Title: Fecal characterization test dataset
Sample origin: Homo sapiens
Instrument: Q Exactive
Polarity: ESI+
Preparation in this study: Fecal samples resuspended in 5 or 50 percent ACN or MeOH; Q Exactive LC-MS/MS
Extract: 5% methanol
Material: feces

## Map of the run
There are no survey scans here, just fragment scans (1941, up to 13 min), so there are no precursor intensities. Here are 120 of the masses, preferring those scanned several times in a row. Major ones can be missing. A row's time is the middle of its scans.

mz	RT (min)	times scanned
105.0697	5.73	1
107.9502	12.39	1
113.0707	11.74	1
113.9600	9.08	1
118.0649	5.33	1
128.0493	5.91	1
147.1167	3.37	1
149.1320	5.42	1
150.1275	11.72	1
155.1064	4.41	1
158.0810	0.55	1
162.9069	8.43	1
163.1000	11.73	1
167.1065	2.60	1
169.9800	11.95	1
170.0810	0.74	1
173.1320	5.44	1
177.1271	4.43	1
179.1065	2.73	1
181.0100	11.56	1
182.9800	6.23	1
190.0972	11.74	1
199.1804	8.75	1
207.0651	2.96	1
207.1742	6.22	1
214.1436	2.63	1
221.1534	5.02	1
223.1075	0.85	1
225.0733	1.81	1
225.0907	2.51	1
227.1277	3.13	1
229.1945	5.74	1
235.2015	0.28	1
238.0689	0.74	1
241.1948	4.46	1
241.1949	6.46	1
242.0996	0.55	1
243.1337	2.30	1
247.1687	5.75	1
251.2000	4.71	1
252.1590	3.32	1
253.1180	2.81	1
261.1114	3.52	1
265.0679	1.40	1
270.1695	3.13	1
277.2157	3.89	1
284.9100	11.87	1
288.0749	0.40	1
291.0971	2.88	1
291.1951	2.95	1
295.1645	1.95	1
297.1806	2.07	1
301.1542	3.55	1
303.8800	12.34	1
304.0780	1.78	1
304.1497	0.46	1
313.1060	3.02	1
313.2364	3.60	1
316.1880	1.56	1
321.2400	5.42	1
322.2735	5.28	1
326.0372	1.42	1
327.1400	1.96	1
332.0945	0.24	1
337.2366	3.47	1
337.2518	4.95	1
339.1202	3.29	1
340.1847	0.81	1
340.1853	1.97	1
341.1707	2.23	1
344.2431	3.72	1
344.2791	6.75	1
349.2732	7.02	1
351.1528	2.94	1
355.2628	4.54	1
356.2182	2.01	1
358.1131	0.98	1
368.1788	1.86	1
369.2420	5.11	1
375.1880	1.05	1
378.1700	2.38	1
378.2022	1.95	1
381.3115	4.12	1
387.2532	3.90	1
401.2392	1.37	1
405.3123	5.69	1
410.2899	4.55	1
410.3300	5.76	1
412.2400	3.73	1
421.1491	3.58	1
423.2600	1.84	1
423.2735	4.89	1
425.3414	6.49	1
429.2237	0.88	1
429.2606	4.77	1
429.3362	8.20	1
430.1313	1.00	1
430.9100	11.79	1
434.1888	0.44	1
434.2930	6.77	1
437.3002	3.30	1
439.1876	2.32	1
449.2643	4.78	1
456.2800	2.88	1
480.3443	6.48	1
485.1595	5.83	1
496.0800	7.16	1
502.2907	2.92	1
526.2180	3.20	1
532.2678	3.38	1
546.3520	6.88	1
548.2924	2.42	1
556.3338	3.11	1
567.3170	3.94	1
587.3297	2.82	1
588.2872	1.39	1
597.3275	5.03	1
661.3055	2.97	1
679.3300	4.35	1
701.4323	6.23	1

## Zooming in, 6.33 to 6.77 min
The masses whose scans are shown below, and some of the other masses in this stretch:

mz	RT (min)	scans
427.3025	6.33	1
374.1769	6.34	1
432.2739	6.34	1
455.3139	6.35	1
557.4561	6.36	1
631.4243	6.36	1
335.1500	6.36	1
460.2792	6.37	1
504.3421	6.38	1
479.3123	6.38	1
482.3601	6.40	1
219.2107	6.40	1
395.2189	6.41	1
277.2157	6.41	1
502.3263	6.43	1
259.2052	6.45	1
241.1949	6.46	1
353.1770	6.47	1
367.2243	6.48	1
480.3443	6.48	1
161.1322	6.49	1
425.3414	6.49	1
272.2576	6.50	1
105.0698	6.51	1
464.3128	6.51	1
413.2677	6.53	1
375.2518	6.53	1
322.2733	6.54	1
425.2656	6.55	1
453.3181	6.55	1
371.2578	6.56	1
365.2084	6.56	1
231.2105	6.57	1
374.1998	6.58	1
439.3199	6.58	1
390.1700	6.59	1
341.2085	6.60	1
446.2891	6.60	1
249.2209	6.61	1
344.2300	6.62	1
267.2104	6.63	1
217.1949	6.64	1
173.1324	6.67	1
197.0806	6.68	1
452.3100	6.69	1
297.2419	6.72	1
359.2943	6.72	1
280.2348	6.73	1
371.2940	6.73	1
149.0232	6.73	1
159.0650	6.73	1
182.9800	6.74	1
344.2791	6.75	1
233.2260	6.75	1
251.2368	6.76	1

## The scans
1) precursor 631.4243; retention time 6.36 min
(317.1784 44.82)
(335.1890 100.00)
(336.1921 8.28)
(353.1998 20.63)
Tentative formulas, best first: C34H65O6P2+, score 0.31.

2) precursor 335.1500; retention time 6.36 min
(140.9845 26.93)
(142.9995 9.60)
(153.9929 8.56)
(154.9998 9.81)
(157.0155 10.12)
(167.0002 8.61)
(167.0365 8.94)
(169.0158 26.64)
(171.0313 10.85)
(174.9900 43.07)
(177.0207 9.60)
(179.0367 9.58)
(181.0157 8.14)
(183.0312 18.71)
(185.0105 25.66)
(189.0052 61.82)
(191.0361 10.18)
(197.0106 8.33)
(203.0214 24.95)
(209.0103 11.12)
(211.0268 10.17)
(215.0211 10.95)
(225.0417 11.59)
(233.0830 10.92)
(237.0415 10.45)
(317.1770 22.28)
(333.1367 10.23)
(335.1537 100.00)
Probably not a sample metabolite as such: nickel adduct ion, NiC16H27N3O+.

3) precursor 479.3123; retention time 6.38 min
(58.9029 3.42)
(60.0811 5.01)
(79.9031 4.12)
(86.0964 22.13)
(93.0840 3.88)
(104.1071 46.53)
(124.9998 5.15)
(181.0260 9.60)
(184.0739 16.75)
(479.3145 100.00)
Fragments with one fitting formula: 104.1071 C5H14NO+, 86.0964 C5H12N+, 60.0811 C3H10N+. Often a marker: 104.1071 (choline); isomers are possible.

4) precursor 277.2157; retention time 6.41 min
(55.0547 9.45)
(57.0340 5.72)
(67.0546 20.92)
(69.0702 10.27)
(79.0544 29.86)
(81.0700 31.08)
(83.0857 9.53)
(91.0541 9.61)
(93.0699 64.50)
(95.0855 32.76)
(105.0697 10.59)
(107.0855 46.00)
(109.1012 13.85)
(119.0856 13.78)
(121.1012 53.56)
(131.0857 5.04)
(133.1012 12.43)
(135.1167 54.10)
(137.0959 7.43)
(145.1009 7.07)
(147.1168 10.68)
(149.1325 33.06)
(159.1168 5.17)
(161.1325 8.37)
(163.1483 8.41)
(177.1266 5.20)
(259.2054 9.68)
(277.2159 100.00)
Ion formula C18H29O2+; adduct and structure open.
Peak formulas, by exact mass:
  m/z 55.0547 C4H7+
  m/z 57.0340 C3H5O+
  m/z 67.0546 C5H7+
  m/z 69.0702 C5H9+
  m/z 79.0544 C6H7+
  m/z 81.0700 C6H9+
  m/z 83.0857 C6H11+
  m/z 91.0541 C7H7+
  m/z 93.0699 C7H9+
  m/z 95.0855 C7H11+
  m/z 105.0697 C8H9+
  m/z 107.0855 C8H11+
  m/z 109.1012 C8H13+
  m/z 119.0856 C9H11+
  m/z 121.1012 C9H13+
  m/z 131.0857 C10H11+
  m/z 133.1012 C10H13+
  m/z 135.1167 C10H15+
  m/z 137.0959 C9H13O+
  m/z 145.1009 C11H13+
  m/z 147.1168 C11H15+
  m/z 149.1325 C11H17+
  m/z 159.1168 C12H15+
  m/z 161.1325 C12H17+
  m/z 163.1483 C12H19+
  m/z 177.1266 C12H17O+
  m/z 259.2054 C18H27O+
  m/z 277.2159 precursor

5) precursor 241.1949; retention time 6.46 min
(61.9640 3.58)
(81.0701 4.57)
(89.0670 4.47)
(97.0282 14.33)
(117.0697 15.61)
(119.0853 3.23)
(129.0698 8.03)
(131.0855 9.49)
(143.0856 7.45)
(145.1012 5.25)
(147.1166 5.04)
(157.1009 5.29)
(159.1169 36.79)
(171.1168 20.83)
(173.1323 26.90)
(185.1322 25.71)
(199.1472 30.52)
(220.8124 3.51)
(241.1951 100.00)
Ion formula C18H25+; adduct and structure open.
Peak formulas, by exact mass:
  m/z 81.0701 C6H9+
  m/z 117.0697 C9H9+
  m/z 119.0853 C9H11+
  m/z 129.0698 C10H9+
  m/z 131.0855 C10H11+
  m/z 143.0856 C11H11+
  m/z 145.1012 C11H13+
  m/z 147.1166 C11H15+
  m/z 157.1009 C12H13+
  m/z 159.1169 C12H15+
  m/z 171.1168 C13H15+
  m/z 173.1323 C13H17+
  m/z 185.1322 C14H17+
  m/z 199.1472 C15H19+
  m/z 241.1951 precursor

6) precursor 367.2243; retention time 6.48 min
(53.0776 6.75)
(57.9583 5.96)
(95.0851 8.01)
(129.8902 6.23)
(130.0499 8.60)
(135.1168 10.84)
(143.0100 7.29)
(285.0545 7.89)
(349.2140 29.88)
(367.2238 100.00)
Ion formula probably C22H32NaO3+. A better scan would help confirm this.
Ranked candidates for C22H32O3 [M+Na]+:
  Medrysone, CC(=O)C1CCC2C3CC(C)C4=CC(=O)CCC4(C)C3C(O)CC12C: 0.11
  something else: 0.89
Peak formulas, by exact mass:
  m/z 95.0851 C7H11+
  m/z 135.1168 C10H15+
  m/z 143.0100 C7H4NaO2+
  m/z 349.2140 C22H30NaO2+
  m/z 367.2238 precursor

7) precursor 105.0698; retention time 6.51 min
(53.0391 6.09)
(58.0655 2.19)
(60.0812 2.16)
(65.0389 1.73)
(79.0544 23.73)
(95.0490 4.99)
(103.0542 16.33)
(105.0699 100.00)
Ion formula C8H9+; adduct and structure open.
Peak formulas, by exact mass:
  m/z 53.0391 C4H5+
  m/z 65.0389 C5H5+
  m/z 79.0544 C6H7+
  m/z 105.0699 precursor

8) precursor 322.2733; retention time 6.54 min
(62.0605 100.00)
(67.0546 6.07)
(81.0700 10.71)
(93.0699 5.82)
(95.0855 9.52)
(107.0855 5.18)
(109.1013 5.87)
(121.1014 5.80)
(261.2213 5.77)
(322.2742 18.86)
A weak lead: NAE 18:3, C20H35NO2, [M+H]+.
Peak formulas, by exact mass:
  m/z 62.0605 C2H8NO+
  m/z 67.0546 C5H7+
  m/z 81.0700 C6H9+
  m/z 93.0699 C7H9+
  m/z 95.0855 C7H11+
  m/z 107.0855 C8H11+
  m/z 109.1013 C8H13+
  m/z 121.1014 C9H13+
  m/z 261.2213 C18H29O+
  m/z 322.2742 precursor

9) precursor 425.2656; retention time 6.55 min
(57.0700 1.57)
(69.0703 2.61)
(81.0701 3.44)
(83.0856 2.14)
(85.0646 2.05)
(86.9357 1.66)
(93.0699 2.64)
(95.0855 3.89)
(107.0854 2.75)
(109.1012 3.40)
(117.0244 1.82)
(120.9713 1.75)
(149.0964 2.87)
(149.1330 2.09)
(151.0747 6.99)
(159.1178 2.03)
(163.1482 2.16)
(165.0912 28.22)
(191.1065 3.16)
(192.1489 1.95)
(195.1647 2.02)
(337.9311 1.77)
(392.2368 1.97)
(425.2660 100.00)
Ion C25H38NaO4+, likely [M+Na]+ of C25H38O4; structure open. Class: Steroids and steroid derivatives. Another ion of the same compound would help confirm this.
Peak formulas, by exact mass:
  m/z 57.0700 C4H9+
  m/z 69.0703 C5H9+
  m/z 81.0701 C6H9+
  m/z 83.0856 C6H11+
  m/z 85.0646 C5H9O+
  m/z 93.0699 C7H9+
  m/z 95.0855 C7H11+
  m/z 107.0854 C8H11+
  m/z 109.1012 C8H13+
  m/z 149.0964 C10H13O+
  m/z 149.1330 C11H17+
  m/z 151.0747 C9H11O2+
  m/z 163.1482 C12H19+
  m/z 165.0912 C10H13O2+
  m/z 191.1065 C12H15O2+
  m/z 425.2660 precursor

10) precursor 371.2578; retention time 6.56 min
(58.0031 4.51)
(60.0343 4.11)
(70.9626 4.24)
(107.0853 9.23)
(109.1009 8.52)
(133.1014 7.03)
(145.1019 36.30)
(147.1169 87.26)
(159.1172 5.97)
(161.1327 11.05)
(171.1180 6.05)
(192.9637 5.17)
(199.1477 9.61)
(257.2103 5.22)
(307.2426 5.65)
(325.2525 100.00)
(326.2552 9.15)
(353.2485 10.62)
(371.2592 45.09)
Ion formula C24H35O3+; adduct and structure open.
Peak formulas, by exact mass:
  m/z 107.0853 C8H11+
  m/z 109.1009 C8H13+
  m/z 133.1014 C10H13+
  m/z 145.1019 C11H13+
  m/z 147.1169 C11H15+
  m/z 159.1172 C12H15+
  m/z 161.1327 C12H17+
  m/z 199.1477 C15H19+
  m/z 257.2103 C15H29O3+
  m/z 307.2426 C23H31+
  m/z 325.2525 C23H33O+
  m/z 353.2485 C24H33O2+
  m/z 371.2592 precursor

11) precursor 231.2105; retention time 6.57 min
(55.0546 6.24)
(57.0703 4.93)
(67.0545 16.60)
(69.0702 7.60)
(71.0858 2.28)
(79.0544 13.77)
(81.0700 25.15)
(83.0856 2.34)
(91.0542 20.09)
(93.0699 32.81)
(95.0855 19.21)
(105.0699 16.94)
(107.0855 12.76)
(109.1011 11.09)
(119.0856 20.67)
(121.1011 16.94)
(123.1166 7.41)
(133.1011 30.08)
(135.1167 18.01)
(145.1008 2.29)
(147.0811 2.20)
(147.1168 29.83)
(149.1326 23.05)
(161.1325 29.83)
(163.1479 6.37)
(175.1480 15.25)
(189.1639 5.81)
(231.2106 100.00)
Ion formula C17H27+; adduct and structure open.
Peak formulas, by exact mass:
  m/z 55.0546 C4H7+
  m/z 57.0703 C4H9+
  m/z 67.0545 C5H7+
  m/z 69.0702 C5H9+
  m/z 71.0858 C5H11+
  m/z 79.0544 C6H7+
  m/z 81.0700 C6H9+
  m/z 83.0856 C6H11+
  m/z 91.0542 C7H7+
  m/z 93.0699 C7H9+
  m/z 95.0855 C7H11+
  m/z 105.0699 C8H9+
  m/z 107.0855 C8H11+
  m/z 109.1011 C8H13+
  m/z 119.0856 C9H11+
  m/z 121.1011 C9H13+
  m/z 123.1166 C9H15+
  m/z 133.1011 C10H13+
  m/z 135.1167 C10H15+
  m/z 145.1008 C11H13+
  m/z 147.1168 C11H15+
  m/z 149.1326 C11H17+
  m/z 161.1325 C12H17+
  m/z 163.1479 C12H19+
  m/z 175.1480 C13H19+
  m/z 189.1639 C14H21+
  m/z 231.2106 precursor

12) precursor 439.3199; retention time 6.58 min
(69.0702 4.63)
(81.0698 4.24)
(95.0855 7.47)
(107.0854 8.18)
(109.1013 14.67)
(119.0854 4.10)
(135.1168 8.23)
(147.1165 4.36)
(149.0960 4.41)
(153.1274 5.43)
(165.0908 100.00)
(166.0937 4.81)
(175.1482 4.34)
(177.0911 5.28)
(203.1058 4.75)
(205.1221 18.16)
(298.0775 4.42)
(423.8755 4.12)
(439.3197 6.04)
Ion formula C29H43O3+; adduct and structure open.
Peak formulas, by exact mass:
  m/z 69.0702 C5H9+
  m/z 81.0698 C6H9+
  m/z 95.0855 C7H11+
  m/z 107.0854 C8H11+
  m/z 109.1013 C8H13+
  m/z 119.0854 C9H11+
  m/z 135.1168 C10H15+
  m/z 147.1165 C11H15+
  m/z 149.0960 C10H13O+
  m/z 153.1274 C10H17O+
  m/z 165.0908 C10H13O2+
  m/z 175.1482 C13H19+
  m/z 177.0911 C11H13O2+
  m/z 203.1058 C13H15O2+
  m/z 205.1221 C13H17O2+
  m/z 439.3197 precursor

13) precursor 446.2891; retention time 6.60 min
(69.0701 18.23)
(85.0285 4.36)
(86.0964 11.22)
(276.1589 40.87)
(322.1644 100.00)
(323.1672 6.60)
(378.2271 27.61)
Precursor loses C5H8 to 378.2271. Tentative formulas, best first: C26H40NO5+, score 0.89. If C26H40NO5+: assigned product ions: 378.2271 C21H32NO5+, 322.1644 C17H24NO5+, 276.1589 C16H22NO3+, 86.0964 C5H12N+, 85.0285 C4H5O2+, 69.0701 C5H9+.

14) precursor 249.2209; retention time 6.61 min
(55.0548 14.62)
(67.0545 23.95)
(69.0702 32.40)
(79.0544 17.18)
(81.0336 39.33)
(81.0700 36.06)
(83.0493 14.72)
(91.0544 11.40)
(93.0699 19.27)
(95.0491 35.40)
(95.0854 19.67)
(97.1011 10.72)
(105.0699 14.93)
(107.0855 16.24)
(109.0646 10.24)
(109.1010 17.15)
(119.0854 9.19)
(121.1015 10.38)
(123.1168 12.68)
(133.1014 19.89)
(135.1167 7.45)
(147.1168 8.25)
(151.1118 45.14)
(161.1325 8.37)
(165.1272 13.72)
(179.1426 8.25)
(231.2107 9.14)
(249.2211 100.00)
Ion formula C17H29O+; adduct and structure open.
Peak formulas, by exact mass:
  m/z 55.0548 C4H7+
  m/z 67.0545 C5H7+
  m/z 69.0702 C5H9+
  m/z 79.0544 C6H7+
  m/z 81.0336 C5H5O+
  m/z 81.0700 C6H9+
  m/z 83.0493 C5H7O+
  m/z 91.0544 C7H7+
  m/z 93.0699 C7H9+
  m/z 95.0491 C6H7O+
  m/z 95.0854 C7H11+
  m/z 97.1011 C7H13+
  m/z 105.0699 C8H9+
  m/z 107.0855 C8H11+
  m/z 109.0646 C7H9O+
  m/z 109.1010 C8H13+
  m/z 119.0854 C9H11+
  m/z 121.1015 C9H13+
  m/z 123.1168 C9H15+
  m/z 133.1014 C10H13+
  m/z 135.1167 C10H15+
  m/z 147.1168 C11H15+
  m/z 151.1118 C10H15O+
  m/z 161.1325 C12H17+
  m/z 165.1272 C11H17O+
  m/z 179.1426 C12H19O+
  m/z 231.2107 C17H27+
  m/z 249.2211 precursor

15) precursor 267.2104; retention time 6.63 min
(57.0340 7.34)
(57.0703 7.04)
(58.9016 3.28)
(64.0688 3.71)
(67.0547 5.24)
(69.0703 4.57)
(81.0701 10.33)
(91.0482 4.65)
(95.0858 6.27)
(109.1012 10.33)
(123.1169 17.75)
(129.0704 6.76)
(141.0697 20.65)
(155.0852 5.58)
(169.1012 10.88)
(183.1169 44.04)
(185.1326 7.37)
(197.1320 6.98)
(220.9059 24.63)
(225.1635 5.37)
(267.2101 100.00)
Ion formula C20H27+; adduct and structure open.
Peak formulas, by exact mass:
  m/z 57.0703 C4H9+
  m/z 67.0547 C5H7+
  m/z 69.0703 C5H9+
  m/z 81.0701 C6H9+
  m/z 95.0858 C7H11+
  m/z 109.1012 C8H13+
  m/z 123.1169 C9H15+
  m/z 129.0704 C10H9+
  m/z 141.0697 C11H9+
  m/z 155.0852 C12H11+
  m/z 169.1012 C13H13+
  m/z 183.1169 C14H15+
  m/z 185.1326 C14H17+
  m/z 197.1320 C15H17+
  m/z 225.1635 C17H21+
  m/z 267.2101 precursor

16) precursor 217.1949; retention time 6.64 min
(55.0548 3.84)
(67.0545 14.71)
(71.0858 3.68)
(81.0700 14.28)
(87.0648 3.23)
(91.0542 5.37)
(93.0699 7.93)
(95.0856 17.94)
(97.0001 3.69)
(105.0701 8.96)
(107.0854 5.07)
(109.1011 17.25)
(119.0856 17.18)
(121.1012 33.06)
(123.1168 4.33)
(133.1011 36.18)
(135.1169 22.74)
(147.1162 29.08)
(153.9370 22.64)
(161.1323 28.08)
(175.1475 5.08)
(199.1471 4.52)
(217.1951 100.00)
Ion formula C16H25+; adduct and structure open.
Peak formulas, by exact mass:
  m/z 55.0548 C4H7+
  m/z 67.0545 C5H7+
  m/z 71.0858 C5H11+
  m/z 81.0700 C6H9+
  m/z 91.0542 C7H7+
  m/z 93.0699 C7H9+
  m/z 95.0856 C7H11+
  m/z 105.0701 C8H9+
  m/z 107.0854 C8H11+
  m/z 109.1011 C8H13+
  m/z 119.0856 C9H11+
  m/z 121.1012 C9H13+
  m/z 123.1168 C9H15+
  m/z 133.1011 C10H13+
  m/z 135.1169 C10H15+
  m/z 147.1162 C11H15+
  m/z 161.1323 C12H17+
  m/z 175.1475 C13H19+
  m/z 217.1951 precursor

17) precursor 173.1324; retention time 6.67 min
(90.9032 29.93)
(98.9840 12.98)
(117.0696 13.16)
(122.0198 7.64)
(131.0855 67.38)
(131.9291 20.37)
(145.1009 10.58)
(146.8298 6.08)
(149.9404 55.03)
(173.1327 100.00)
Ion formula C13H17+; adduct and structure open.

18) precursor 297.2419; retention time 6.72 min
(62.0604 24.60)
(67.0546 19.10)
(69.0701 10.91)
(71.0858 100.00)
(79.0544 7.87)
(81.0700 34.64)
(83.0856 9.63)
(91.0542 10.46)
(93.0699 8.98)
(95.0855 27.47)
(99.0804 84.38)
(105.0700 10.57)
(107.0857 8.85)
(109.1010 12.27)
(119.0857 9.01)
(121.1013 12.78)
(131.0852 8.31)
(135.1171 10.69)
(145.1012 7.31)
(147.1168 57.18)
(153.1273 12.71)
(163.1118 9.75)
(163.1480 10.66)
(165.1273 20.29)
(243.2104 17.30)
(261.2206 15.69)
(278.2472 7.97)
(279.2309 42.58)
Ion formula C18H33O3+; adduct and structure open.
Peak formulas, by exact mass:
  m/z 67.0546 C5H7+
  m/z 69.0701 C5H9+
  m/z 71.0858 C5H11+
  m/z 79.0544 C6H7+
  m/z 81.0700 C6H9+
  m/z 83.0856 C6H11+
  m/z 91.0542 C7H7+
  m/z 93.0699 C7H9+
  m/z 95.0855 C7H11+
  m/z 99.0804 C6H11O+
  m/z 105.0700 C8H9+
  m/z 107.0857 C8H11+
  m/z 109.1010 C8H13+
  m/z 119.0857 C9H11+
  m/z 121.1013 C9H13+
  m/z 131.0852 C10H11+
  m/z 135.1171 C10H15+
  m/z 145.1012 C11H13+
  m/z 147.1168 C11H15+
  m/z 153.1273 C10H17O+
  m/z 163.1118 C11H15O+
  m/z 163.1480 C12H19+
  m/z 165.1273 C11H17O+
  m/z 243.2104 C18H27+
  m/z 261.2206 C18H29O+
  m/z 279.2309 C18H31O2+

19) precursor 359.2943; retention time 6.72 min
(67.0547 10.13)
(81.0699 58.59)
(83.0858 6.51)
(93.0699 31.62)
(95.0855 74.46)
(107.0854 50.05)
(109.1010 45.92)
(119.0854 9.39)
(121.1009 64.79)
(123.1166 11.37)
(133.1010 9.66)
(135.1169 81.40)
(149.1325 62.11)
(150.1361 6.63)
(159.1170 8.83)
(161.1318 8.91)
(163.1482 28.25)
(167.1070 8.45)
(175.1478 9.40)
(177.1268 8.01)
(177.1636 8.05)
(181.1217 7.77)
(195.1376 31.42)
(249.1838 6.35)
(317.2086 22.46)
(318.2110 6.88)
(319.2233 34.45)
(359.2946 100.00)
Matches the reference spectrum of Lithocholic acid. Formula C24H40O3, ion [M+H-H2O]+, structure CC(CCC(=O)O)C1CCC2C3CCC4CC(O)CCC4(C)C3CCC12C. Belongs to Lipids and lipid-like molecules > Steroids and steroid derivatives.
Peak formulas, by exact mass:
  m/z 67.0547 C5H7+
  m/z 81.0699 C6H9+
  m/z 83.0858 C6H11+
  m/z 93.0699 C7H9+
  m/z 95.0855 C7H11+
  m/z 107.0854 C8H11+
  m/z 109.1010 C8H13+
  m/z 119.0854 C9H11+
  m/z 121.1009 C9H13+
  m/z 123.1166 C9H15+
  m/z 133.1010 C10H13+
  m/z 135.1169 C10H15+
  m/z 149.1325 C11H17+
  m/z 159.1170 C12H15+
  m/z 161.1318 C12H17+
  m/z 163.1482 C12H19+
  m/z 167.1070 C10H15O2+
  m/z 175.1478 C13H19+
  m/z 177.1268 C12H17O+
  m/z 177.1636 C13H21+
  m/z 181.1217 C11H17O2+
  m/z 195.1376 C12H19O2+
  m/z 249.1838 C16H25O2+
  m/z 359.2946 precursor

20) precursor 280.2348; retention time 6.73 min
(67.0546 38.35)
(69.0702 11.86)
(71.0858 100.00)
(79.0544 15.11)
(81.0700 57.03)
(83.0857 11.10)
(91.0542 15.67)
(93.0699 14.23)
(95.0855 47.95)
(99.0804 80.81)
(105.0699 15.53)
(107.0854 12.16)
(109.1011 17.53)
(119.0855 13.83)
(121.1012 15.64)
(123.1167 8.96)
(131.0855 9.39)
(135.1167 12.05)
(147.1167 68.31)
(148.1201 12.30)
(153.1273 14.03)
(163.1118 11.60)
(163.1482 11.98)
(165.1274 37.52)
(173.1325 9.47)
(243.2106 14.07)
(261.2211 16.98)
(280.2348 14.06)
Fragments with one fitting formula: 99.0804 C6H11O+, 83.0857 C6H11+, 79.0544 C6H7+, 71.0858 C5H11+, 69.0702 C5H9+, 67.0546 C5H7+.

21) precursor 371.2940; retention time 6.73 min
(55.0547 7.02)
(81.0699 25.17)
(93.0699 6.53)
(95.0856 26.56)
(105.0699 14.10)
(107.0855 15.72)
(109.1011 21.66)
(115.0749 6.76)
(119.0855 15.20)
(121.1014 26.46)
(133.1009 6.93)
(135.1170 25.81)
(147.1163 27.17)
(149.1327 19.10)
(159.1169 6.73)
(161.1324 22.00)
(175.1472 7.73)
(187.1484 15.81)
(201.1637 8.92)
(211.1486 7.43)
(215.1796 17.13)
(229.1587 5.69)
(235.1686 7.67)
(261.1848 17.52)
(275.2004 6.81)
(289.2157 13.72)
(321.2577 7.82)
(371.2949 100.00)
Ion formula C25H39O2+; adduct and structure open. Class: Steroids and steroid derivatives.
Peak formulas, by exact mass:
  m/z 55.0547 C4H7+
  m/z 81.0699 C6H9+
  m/z 93.0699 C7H9+
  m/z 95.0856 C7H11+
  m/z 105.0699 C8H9+
  m/z 107.0855 C8H11+
  m/z 109.1011 C8H13+
  m/z 115.0749 C6H11O2+
  m/z 119.0855 C9H11+
  m/z 121.1014 C9H13+
  m/z 133.1009 C10H13+
  m/z 135.1170 C10H15+
  m/z 147.1163 C11H15+
  m/z 149.1327 C11H17+
  m/z 159.1169 C12H15+
  m/z 161.1324 C12H17+
  m/z 175.1472 C13H19+
  m/z 187.1484 C14H19+
  m/z 201.1637 C15H21+
  m/z 211.1486 C16H19+
  m/z 215.1796 C16H23+
  m/z 229.1587 C16H21O+
  m/z 235.1686 C15H23O2+
  m/z 261.1848 C17H25O2+
  m/z 275.2004 C18H27O2+
  m/z 289.2157 C19H29O2+
  m/z 321.2577 C24H33+
  m/z 371.2949 precursor

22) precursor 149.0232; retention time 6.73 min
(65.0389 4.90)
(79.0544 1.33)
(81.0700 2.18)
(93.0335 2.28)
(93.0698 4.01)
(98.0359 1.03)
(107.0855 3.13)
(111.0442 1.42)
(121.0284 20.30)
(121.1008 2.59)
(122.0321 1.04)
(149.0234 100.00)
Ion formula C8H5O3+; adduct and structure open. May be an in-source fragment.
Peak formulas, by exact mass:
  m/z 65.0389 C5H5+
  m/z 93.0335 C6H5O+
  m/z 121.0284 C7H5O2+
  m/z 149.0234 precursor

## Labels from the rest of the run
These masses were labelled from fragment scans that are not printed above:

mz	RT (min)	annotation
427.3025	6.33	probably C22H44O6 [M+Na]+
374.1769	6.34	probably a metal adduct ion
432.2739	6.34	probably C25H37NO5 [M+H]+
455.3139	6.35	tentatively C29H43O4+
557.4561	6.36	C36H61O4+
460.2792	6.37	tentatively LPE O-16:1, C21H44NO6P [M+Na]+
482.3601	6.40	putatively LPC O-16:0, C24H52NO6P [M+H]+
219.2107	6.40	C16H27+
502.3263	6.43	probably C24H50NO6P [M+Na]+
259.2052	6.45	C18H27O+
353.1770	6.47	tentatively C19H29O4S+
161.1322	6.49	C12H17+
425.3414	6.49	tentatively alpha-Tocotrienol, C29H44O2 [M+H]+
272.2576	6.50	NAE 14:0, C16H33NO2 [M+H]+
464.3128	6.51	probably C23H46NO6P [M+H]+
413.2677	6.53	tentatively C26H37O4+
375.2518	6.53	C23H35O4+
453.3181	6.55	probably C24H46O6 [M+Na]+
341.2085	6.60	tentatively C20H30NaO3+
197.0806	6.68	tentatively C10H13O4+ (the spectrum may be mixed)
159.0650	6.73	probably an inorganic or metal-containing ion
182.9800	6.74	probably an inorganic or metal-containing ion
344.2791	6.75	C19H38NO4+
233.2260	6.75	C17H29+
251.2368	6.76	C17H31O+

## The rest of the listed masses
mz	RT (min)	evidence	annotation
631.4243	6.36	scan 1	no label
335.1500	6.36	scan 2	probably a nickel adduct ion
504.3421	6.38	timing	probably [M+Na]+ of the molecule that gives 482.3601 (putatively LPC O-16:0)
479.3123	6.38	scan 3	no label
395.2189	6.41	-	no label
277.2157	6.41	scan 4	C18H29O2+
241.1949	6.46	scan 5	C18H25+
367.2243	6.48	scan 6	tentatively C22H32NaO3+
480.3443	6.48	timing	probably [M+H]+ of the molecule that gives 502.3263 (C24H50NO6P)
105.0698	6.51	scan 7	C8H9+
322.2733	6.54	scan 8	tentatively NAE 18:3, C20H35NO2 [M+H]+
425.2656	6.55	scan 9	probably C25H38O4 [M+Na]+
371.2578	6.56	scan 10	C24H35O3+
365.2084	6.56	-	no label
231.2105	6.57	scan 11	C17H27+
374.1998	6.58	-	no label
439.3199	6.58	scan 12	C29H43O3+
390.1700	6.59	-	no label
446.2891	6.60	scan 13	no label
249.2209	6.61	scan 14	C17H29O+
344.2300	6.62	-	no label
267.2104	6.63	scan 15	C20H27+
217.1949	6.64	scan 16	C16H25+
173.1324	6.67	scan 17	probably C13H17+
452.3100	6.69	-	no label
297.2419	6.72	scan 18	C18H33O3+
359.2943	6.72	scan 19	putatively Lithocholic acid, C24H40O3 [M+H-H2O]+
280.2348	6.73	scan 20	no label
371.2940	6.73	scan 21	C25H39O2+
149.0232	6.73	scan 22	C8H5O3+

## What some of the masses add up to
- At 6.40 min, 2 masses probably come from one molecule, putatively LPC O-16:0 (C24H52NO6P): 482.3601 [M+H]+ and 504.3421 [M+Na]+.
- At 6.43 min, 2 masses probably come from one molecule, C24H50NO6P: 502.3263 [M+Na]+ and 480.3443 [M+H]+.